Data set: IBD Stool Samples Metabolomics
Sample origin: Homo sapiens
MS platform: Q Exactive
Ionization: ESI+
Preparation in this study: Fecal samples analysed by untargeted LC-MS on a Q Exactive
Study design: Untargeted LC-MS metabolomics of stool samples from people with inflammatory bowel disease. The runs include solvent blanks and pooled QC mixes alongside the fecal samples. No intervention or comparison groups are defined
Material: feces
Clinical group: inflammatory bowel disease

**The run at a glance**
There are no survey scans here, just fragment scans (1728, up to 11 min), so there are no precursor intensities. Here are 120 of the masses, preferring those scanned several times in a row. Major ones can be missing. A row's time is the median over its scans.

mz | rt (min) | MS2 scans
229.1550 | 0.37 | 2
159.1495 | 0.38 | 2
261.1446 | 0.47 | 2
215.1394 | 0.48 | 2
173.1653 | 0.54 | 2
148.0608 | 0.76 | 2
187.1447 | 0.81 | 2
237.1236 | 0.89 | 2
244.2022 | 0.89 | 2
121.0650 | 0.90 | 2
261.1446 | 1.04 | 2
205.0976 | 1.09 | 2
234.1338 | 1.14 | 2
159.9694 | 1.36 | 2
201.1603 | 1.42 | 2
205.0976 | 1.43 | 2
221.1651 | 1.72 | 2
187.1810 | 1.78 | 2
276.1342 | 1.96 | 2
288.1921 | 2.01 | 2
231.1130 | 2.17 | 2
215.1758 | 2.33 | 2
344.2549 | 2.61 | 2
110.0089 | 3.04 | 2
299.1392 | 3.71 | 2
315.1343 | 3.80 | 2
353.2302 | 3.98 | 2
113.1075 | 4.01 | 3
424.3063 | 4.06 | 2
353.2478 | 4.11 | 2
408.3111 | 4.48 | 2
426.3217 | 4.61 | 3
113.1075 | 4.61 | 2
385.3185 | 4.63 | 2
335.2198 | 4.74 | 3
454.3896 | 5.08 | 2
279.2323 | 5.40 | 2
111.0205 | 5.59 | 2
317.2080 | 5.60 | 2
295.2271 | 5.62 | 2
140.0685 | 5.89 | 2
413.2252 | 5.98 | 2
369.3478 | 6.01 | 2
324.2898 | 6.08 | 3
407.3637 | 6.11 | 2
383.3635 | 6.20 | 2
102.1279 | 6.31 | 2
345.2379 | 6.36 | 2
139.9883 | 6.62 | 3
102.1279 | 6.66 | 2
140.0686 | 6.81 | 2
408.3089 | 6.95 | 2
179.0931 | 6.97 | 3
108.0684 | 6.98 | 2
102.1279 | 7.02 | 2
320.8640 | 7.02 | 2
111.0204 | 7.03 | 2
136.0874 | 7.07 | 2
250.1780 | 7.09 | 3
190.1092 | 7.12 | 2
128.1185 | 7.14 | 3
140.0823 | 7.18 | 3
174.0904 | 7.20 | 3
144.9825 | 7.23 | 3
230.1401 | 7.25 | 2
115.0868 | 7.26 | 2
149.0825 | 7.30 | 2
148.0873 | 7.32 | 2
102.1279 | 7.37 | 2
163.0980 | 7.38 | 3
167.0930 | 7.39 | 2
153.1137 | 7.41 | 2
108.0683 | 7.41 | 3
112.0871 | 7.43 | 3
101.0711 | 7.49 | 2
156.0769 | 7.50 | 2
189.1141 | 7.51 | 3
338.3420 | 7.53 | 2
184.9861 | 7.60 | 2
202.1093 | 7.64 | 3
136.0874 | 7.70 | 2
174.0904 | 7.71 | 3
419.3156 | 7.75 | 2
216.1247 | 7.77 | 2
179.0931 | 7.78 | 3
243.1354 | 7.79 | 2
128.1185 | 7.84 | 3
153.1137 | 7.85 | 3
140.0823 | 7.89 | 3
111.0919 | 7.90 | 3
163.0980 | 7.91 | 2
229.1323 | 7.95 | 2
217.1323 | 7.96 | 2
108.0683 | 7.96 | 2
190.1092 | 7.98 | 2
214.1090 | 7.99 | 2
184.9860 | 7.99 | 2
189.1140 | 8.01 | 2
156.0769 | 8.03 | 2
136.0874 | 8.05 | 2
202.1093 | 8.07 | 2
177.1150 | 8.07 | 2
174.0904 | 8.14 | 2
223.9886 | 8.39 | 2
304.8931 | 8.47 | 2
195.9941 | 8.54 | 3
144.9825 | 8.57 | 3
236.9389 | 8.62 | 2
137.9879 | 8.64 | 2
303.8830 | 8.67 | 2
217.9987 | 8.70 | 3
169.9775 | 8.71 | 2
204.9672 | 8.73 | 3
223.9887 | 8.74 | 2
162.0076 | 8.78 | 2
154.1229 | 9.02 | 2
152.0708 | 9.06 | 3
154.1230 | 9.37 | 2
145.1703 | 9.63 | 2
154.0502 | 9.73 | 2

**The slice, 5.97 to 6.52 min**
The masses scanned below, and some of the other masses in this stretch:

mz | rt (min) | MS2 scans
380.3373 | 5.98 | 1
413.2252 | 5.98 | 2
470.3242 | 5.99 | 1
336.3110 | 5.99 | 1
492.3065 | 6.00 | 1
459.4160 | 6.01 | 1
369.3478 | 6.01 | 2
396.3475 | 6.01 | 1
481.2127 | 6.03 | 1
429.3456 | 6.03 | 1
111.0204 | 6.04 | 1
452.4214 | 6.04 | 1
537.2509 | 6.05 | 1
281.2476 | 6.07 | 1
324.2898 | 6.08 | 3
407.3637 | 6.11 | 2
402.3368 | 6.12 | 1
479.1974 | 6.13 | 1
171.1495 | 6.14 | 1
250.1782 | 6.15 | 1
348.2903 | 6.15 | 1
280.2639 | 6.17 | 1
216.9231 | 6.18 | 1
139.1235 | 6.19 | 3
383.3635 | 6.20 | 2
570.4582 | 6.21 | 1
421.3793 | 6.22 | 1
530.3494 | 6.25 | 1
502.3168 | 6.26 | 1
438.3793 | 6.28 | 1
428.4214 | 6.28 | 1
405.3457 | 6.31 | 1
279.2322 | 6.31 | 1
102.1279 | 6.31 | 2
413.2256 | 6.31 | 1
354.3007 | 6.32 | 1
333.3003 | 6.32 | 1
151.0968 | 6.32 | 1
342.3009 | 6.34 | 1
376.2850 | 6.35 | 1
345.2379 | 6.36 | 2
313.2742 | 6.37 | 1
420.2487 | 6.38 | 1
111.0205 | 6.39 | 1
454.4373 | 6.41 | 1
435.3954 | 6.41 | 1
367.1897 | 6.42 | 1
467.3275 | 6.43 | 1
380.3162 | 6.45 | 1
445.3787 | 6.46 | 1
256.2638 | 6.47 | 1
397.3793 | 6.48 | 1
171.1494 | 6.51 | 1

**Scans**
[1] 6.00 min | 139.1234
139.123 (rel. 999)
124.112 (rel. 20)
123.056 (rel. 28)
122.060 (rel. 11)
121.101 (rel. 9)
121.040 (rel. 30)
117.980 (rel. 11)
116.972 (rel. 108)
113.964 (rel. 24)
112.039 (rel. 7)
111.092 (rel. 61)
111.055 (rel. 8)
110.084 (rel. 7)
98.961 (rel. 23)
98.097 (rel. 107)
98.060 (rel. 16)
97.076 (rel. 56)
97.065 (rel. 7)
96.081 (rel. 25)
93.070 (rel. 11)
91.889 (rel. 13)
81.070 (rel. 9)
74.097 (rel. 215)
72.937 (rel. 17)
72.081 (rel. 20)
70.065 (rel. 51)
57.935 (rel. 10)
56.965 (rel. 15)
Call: Best ion formula, uncertain: C8H15N2+. A better scan would help confirm this. Estimated probability 0.72.
Assigned peaks:
70.065 C4H8N+ (loss of C4H7N)
72.081 C4H10N+ (loss of C4H5N)
74.097 C4H12N+ (loss of C4H3N)
81.070 C6H9+ (loss of C2H6N2)
93.070 C7H9+ (loss of CH6N2)
96.081 C6H10N+ (loss of C2H5N)
97.076 C5H9N2+ (loss of C3H6)
98.097 C6H12N+ (loss of C2H3N)
111.092 C6H11N2+ (loss of C2H4)
139.123 C8H15N2+ (precursor)

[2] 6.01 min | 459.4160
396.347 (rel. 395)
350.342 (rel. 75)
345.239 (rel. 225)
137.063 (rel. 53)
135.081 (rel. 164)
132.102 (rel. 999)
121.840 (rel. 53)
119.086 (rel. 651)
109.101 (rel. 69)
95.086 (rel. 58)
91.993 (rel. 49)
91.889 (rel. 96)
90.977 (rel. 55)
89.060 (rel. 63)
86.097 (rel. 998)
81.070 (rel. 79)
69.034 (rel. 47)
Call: Ion C26H55N2O4+, likely [M+NH4]+ of C26H51NO4; structure open. Estimated probability 0.70.
Candidates for C26H51NO4 [M+NH4]+, with the chance of each:
13% CCCCCCCCCCCCCCCCCC(O)CC(=O)NC(CC(C)C)C(=O)O (in silico)
3% 2-(docosanoylamino)-3-hydroxybutanoic acid, CCCCCCCCCCCCCCCCCCCCCC(=O)NC(C(=O)O)C(C)O (in silico)
84% something else
Assigned peaks:
69.034 C4H5O+
81.070 C6H9+
86.097 C5H12N+
95.086 C7H11+
109.101 C8H13+
119.086 C9H11+
132.102 C6H14NO2+
135.081 C9H11O+
350.342 C23H44NO+
396.347 C24H46NO3+

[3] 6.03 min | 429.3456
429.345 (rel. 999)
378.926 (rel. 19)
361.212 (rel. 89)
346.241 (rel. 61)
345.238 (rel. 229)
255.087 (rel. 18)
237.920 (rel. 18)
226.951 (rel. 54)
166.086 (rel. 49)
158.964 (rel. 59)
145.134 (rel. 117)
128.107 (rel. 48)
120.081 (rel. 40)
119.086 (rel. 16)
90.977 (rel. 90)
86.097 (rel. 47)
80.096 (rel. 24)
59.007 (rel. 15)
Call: Composition C25H46N2NaO2+; not identified further. This ion alone may not settle the call.

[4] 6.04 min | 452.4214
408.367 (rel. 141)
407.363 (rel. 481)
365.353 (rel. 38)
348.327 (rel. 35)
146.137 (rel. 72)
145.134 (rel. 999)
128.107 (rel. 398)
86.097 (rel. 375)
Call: Best ion formula, uncertain: C27H54N3O2+. Estimated probability 0.67.
Assigned peaks:
86.097 C5H12N+
128.107 C7H14NO+
145.134 C7H17N2O+
407.363 C25H47N2O2+ (loss of C2H7N)

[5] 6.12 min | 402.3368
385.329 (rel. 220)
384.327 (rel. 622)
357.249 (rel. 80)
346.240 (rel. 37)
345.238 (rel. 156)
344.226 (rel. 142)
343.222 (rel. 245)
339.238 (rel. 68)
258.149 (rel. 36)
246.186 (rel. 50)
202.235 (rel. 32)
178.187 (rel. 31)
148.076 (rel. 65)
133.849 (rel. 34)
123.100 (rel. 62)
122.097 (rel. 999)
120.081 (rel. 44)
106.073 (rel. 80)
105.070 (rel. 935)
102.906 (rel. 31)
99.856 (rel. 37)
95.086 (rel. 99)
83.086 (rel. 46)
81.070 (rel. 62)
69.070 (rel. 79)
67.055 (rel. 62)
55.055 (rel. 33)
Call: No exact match. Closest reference: 3-hydroxyoctadecanoyl phenethylamine, CCCCCCCCCCCCCCCC(O)CC(=O)NCCc1ccccc1 ([M+H]+ 404.3523), shifted by -2.0157 (-H2). So [M+H]+ of C26H43NO2. The scaffold is a hypothesis.
Assigned peaks:
55.055 C4H7+
67.055 C5H7+
69.070 C5H9+
81.070 C6H9+
83.086 C6H11+
95.086 C7H11+
105.070 C8H9+
120.081 C8H10N+
122.097 C8H12N+
148.076 C9H10NO+
246.186 C16H24NO+
384.327 C26H42NO+ (loss of H2O)

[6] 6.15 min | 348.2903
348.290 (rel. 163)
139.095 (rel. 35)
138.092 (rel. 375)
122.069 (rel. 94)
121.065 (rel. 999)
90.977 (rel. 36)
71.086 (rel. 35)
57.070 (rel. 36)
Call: [M+H]+ of C22H37NO2; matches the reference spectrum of CCCCCCCCCCCCCC(=O)NCCc1ccc(O)cc1. Chain, branch and double-bond positions are not determined.
Assigned peaks:
57.070 C4H9+
71.086 C5H11+
121.065 C8H9O+
138.092 C8H12NO+
348.290 C22H38NO2+ (precursor)

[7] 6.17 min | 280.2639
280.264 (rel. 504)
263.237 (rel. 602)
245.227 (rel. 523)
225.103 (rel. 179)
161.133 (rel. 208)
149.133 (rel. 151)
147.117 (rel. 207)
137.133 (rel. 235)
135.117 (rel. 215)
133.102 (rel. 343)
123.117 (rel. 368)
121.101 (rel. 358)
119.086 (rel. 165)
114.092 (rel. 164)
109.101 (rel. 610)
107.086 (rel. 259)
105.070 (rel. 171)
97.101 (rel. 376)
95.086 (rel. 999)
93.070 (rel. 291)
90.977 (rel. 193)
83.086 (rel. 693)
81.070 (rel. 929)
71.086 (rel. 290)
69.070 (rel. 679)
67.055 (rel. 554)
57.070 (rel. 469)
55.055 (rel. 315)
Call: Composition C18H34NO+; not identified further. Estimated probability 1.00. Likely class: Fatty Acyls.
Assigned peaks:
55.055 C4H7+
57.070 C4H9+
67.055 C5H7+
69.070 C5H9+
71.086 C5H11+
81.070 C6H9+
83.086 C6H11+
93.070 C7H9+
95.086 C7H11+
97.101 C7H13+
105.070 C8H9+
107.086 C8H11+
109.101 C8H13+
114.092 C6H12NO+
119.086 C9H11+
121.101 C9H13+
123.117 C9H15+
133.102 C10H13+
135.117 C10H15+
137.133 C10H17+
147.117 C11H15+
149.133 C11H17+
245.227 C18H29+ (loss of H2O + NH3)
263.237 C18H31O+ (loss of NH3)
280.264 C18H34NO+ (precursor)

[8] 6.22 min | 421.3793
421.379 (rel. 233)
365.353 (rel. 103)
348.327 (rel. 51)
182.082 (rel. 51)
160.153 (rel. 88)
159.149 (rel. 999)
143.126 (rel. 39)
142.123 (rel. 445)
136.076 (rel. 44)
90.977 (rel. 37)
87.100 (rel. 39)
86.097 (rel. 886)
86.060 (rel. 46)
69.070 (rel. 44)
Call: Ion C26H49N2O2+, likely [M+H]+ of C26H48N2O2; structure open. Estimated probability 0.93.
Assigned peaks:
69.070 C5H9+
86.060 C4H8NO+
86.097 C5H12N+
136.076 C8H10NO+
142.123 C8H16NO+
159.149 C8H19N2O+
348.327 C23H42NO+ (loss of C3H7NO)
365.353 C23H45N2O+ (loss of C3H4O)
421.379 C26H49N2O2+ (precursor)

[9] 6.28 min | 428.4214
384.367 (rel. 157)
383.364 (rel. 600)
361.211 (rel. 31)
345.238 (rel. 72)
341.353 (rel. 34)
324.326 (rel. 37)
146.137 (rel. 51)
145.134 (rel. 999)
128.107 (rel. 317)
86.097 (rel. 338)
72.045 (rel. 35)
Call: Ion C25H54N3O2+, likely [M+NH4]+ of C25H50N2O2; structure open. Estimated probability 0.84.
Candidates for C25H50N2O2 [M+NH4]+, with the chance of each:
21% CCCCCCCCCCCCCCCCCC(=O)NCCCCCNC(C)=O (in silico)
79% something else
Assigned peaks:
86.097 C5H12N+
128.107 C7H14NO+
145.134 C7H17N2O+
383.364 C23H47N2O2+ (loss of C2H7N)

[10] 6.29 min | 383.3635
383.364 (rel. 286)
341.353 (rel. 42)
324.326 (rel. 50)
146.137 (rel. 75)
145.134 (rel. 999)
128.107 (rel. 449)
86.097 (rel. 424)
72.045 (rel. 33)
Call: Ion C23H47N2O2+, likely [M+H]+ of C23H46N2O2; structure open. Estimated probability 0.99.
Candidates for C23H46N2O2 [M+H]+, with the chance of each:
19% CCCCCCCCCCCCCCCC(=O)NCCCCCNC(C)=O (in silico)
81% something else
Assigned peaks:
86.097 C5H12N+
128.107 C7H14NO+
145.134 C7H17N2O+
324.326 C21H42NO+ (loss of C2H5NO)
341.353 C21H45N2O+ (loss of C2H2O)
383.364 C23H47N2O2+ (precursor)

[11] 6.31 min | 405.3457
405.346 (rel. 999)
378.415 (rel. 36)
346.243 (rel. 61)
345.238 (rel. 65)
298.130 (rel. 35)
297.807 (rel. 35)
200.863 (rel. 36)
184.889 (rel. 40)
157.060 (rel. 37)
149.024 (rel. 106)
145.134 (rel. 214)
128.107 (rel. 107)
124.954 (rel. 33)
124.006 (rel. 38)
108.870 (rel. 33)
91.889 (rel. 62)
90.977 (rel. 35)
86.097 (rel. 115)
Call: Composition C23H46N2NaO2+; not identified further. This ion alone may not settle the call.

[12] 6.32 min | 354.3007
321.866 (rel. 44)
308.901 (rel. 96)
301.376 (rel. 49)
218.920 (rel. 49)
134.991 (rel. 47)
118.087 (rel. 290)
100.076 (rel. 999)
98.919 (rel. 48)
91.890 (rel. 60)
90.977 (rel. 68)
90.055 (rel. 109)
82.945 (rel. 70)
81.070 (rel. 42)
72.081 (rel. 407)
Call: Ion C21H40NO3+, likely [M+H]+ of C21H39NO3; structure open. Estimated probability 0.92.
Assigned peaks:
72.081 C4H10N+
81.070 C6H9+
90.055 C3H8NO2+
100.076 C5H10NO+
118.087 C5H12NO2+

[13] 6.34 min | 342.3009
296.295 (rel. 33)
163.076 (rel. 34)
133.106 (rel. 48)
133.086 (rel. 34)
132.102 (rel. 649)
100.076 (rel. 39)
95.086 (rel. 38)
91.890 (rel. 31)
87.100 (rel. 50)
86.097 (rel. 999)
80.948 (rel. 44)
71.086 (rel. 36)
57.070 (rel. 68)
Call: Putatively Leu-C14:0 (C20H39NO3, [M+H]+): C(CCCCC)CCCCCCCC(=O)NC(CC(C)C)C(=O)O Chain isomers are possible.
Assigned peaks:
57.070 C4H9+
71.086 C5H11+
86.097 C5H12N+
95.086 C7H11+
132.102 C6H14NO2+
296.295 C19H38NO+ (loss of CH2O2)

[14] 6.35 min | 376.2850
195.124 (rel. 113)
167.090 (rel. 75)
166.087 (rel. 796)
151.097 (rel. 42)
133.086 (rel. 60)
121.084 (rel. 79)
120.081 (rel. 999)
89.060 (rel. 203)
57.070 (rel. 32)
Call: C23H37NO3, [M+H]+: N-Tetradecanoylphenylalanine or an isomer (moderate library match). CCCCCCCCCCCCCC(=O)NC(Cc1ccccc1)C(=O)O Chain, branch and double-bond positions are not determined.
Assigned peaks:
57.070 C4H9+
120.081 C8H10N+
166.087 C9H12NO2+

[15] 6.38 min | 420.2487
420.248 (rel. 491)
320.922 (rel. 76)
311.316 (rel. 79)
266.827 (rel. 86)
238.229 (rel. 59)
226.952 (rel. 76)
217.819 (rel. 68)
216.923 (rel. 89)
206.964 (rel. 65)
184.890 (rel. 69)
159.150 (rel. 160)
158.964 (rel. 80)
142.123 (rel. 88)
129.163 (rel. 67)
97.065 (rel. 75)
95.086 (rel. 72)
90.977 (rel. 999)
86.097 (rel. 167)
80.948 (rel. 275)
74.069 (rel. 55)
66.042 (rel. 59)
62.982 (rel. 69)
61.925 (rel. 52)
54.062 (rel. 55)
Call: Elutes with scan 14, and the two masses fit one molecule, C23H37NO3, as [M+H]+ there and [M+2Na-H]+ here. Without that clue: Low-mass fragments fit 159.150 C8H19N2O+, 142.123 C8H16NO+, 97.065 C6H9O+, 95.086 C7H11+, 86.097 C5H12N+.

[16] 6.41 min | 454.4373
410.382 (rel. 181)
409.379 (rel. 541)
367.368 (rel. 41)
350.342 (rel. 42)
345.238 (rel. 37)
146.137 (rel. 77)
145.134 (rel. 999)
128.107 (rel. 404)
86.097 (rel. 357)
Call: Ranked ion formulas (unconfirmed): C27H56N3O2+ 0.39. Losses from the precursor: C2H7N to 409.379. Low-mass fragments fit 145.134 C7H17N2O+, 128.107 C7H14NO+, 86.097 C5H12N+.

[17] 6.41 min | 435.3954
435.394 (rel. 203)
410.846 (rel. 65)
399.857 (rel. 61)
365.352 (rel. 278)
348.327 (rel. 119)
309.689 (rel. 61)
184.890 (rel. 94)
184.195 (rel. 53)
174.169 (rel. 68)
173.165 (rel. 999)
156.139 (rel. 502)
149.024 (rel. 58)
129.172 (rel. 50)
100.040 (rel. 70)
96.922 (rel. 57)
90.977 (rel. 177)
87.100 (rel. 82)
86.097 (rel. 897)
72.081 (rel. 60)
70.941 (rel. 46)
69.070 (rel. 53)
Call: Ranked ion formulas (unconfirmed): C27H51N2O2+ 0.50. Low-mass fragments fit 173.165 C9H21N2O+, 156.139 C9H18NO+, 100.040 C4H6NO2+, 86.097 C5H12N+, 72.081 C4H10N+, 69.070 C5H9+.

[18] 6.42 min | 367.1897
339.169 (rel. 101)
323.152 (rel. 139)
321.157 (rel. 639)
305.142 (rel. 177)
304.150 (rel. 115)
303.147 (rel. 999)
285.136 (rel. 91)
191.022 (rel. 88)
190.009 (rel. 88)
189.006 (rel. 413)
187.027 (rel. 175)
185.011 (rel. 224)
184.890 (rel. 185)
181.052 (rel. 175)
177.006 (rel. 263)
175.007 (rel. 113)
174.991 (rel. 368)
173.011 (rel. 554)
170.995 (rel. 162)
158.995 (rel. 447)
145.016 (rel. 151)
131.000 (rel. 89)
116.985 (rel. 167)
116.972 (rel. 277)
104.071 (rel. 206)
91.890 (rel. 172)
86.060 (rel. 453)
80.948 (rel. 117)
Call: Low-mass fragments fit 104.071 C4H10NO2+, 86.060 C4H8NO+.

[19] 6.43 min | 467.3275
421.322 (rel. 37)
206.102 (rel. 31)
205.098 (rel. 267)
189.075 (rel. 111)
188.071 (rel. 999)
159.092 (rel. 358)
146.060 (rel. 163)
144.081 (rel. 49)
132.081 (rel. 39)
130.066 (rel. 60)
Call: Ion C29H43N2O3+, likely [M+H]+ of C29H42N2O3; structure open. Estimated probability 0.96. Likely class: Carboxylic acids and derivatives.
Assigned peaks:
130.066 C9H8N+
144.081 C10H10N+
146.060 C9H8NO+
159.092 C10H11N2+
188.071 C11H10NO2+
205.098 C11H13N2O2+

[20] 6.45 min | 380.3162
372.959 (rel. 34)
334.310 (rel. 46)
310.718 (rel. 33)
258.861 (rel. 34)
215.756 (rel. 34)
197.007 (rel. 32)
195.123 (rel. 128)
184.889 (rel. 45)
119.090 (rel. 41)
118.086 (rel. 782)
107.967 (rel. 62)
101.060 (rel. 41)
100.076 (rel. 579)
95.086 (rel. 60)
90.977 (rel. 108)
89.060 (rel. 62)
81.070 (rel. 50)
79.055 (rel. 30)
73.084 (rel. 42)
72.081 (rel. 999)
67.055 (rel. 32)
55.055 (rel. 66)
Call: C23H41NO3, [M+H]+: FA 18:2 amide of norvaline or an isomer (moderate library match). The chain is known only by its carbons and double bonds. Belongs to N-acyl amide.
Assigned peaks:
55.055 C4H7+
67.055 C5H7+
72.081 C4H10N+
79.055 C6H7+
81.070 C6H9+
95.086 C7H11+
100.076 C5H10NO+
118.086 C5H12NO2+
334.310 C22H40NO+ (loss of CH2O2)

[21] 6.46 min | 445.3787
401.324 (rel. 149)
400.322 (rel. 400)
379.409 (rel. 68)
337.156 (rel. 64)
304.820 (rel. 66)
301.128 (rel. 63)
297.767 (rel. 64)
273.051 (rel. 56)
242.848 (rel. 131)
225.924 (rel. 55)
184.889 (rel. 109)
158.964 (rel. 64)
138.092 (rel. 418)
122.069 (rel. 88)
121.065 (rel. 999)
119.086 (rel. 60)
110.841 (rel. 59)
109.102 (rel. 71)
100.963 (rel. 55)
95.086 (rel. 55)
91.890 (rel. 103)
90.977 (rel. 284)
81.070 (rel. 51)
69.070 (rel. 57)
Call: Ranked ion formulas (unconfirmed): C28H49N2O2+ 0.29. Losses from the precursor: C2H7N to 400.322. Low-mass fragments fit 138.092 C8H12NO+, 121.065 C8H9O+, 119.086 C9H11+, 95.086 C7H11+, 81.070 C6H9+, 69.070 C5H9+.

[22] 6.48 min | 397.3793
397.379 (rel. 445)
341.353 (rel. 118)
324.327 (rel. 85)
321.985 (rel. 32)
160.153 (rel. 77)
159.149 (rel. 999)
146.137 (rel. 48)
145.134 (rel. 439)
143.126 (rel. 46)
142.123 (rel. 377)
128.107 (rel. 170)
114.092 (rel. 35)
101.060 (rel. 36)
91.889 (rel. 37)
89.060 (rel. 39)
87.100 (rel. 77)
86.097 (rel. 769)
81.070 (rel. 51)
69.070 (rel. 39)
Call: Ion C24H49N2O2+, likely [M+H]+ of C24H48N2O2; structure open. Estimated probability 0.95.
Candidates for C24H48N2O2 [M+H]+, with the chance of each:
13% CCCCCCCCCCCCCCCC(=O)NCCCCCNC(=O)CC (in silico)
87% something else
Assigned peaks:
81.070 C6H9+
86.097 C5H12N+
128.107 C7H14NO+
142.123 C8H16NO+
145.134 C7H17N2O+
159.149 C8H19N2O+
324.327 C21H42NO+ (loss of C3H7NO)
341.353 C21H45N2O+ (loss of C3H4O)
397.379 C24H49N2O2+ (precursor)

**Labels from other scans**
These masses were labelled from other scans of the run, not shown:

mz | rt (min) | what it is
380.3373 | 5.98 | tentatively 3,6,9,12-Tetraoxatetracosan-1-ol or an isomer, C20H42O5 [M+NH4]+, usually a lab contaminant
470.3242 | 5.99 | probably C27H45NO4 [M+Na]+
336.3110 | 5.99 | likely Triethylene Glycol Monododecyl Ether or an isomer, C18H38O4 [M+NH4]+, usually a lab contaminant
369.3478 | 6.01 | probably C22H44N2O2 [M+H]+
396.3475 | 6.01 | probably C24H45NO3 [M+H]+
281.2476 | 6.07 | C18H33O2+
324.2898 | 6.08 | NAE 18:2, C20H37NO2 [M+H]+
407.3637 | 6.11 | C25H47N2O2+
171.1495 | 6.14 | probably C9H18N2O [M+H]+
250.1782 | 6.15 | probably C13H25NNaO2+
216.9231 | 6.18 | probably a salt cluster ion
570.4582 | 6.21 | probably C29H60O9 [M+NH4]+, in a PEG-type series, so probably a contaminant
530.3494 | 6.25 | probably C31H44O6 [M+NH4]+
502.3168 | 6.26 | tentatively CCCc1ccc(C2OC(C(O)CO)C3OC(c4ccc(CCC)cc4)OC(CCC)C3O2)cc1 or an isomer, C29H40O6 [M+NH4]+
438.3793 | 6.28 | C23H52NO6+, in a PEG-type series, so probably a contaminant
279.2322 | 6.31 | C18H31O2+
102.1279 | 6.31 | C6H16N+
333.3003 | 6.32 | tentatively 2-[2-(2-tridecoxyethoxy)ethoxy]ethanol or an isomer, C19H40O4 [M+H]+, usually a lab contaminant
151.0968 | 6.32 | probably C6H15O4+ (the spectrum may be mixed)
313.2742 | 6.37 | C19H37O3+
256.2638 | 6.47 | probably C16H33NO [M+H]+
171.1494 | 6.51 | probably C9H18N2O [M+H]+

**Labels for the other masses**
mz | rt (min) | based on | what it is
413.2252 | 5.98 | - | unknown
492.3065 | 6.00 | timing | probably [M+2Na-H]+ of the molecule that gives 470.3242 (C27H45NO4)
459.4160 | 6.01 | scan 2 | probably C26H51NO4 [M+NH4]+
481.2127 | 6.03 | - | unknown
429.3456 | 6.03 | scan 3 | probably C25H46N2NaO2+
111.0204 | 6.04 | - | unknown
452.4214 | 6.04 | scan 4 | tentatively C27H54N3O2+
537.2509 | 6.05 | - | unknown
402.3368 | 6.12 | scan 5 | probably C26H43NO2 [M+H]+
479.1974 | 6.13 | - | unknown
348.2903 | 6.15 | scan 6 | putatively CCCCCCCCCCCCCC(=O)NCCc1ccc(O)cc1 or an isomer, C22H37NO2 [M+H]+
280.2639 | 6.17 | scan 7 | C18H34NO+
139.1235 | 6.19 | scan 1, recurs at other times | tentatively C8H15N2+ (perhaps background, or a peak's tail)
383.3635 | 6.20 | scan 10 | probably C23H46N2O2 [M+H]+
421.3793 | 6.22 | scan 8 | probably C26H48N2O2 [M+H]+
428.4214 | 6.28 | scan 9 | probably C25H50N2O2 [M+NH4]+
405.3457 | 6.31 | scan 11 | probably C23H46N2NaO2+
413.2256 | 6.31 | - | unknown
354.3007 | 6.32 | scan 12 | probably C21H39NO3 [M+H]+
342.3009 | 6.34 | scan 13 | putatively Leu-C14:0 or an isomer, C20H39NO3 [M+H]+
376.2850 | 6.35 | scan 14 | tentatively N-Tetradecanoylphenylalanine or an isomer, C23H37NO3 [M+H]+
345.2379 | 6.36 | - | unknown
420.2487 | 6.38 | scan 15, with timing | probably [M+2Na-H]+ of the molecule that gives 376.2850 (tentatively N-Tetradecanoylphenylalanine or an isomer)
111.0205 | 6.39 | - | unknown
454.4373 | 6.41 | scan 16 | unknown
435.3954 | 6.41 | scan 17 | unknown
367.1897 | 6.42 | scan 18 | unknown
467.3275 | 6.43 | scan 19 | probably C29H42N2O3 [M+H]+
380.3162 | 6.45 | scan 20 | tentatively FA 18:2 amide of norvaline or an isomer, C23H41NO3 [M+H]+
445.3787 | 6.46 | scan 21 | unknown
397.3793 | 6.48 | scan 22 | probably C24H48N2O2 [M+H]+

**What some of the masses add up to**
- At 5.99 min, 2 masses probably come from one molecule, C27H45NO4: 470.3242 [M+Na]+ and 492.3065 [M+2Na-H]+.
- At 6.35 min, 2 masses probably come from one molecule, tentatively N-Tetradecanoylphenylalanine or an isomer (C23H37NO3): 376.2850 [M+H]+ and 420.2487 [M+2Na-H]+.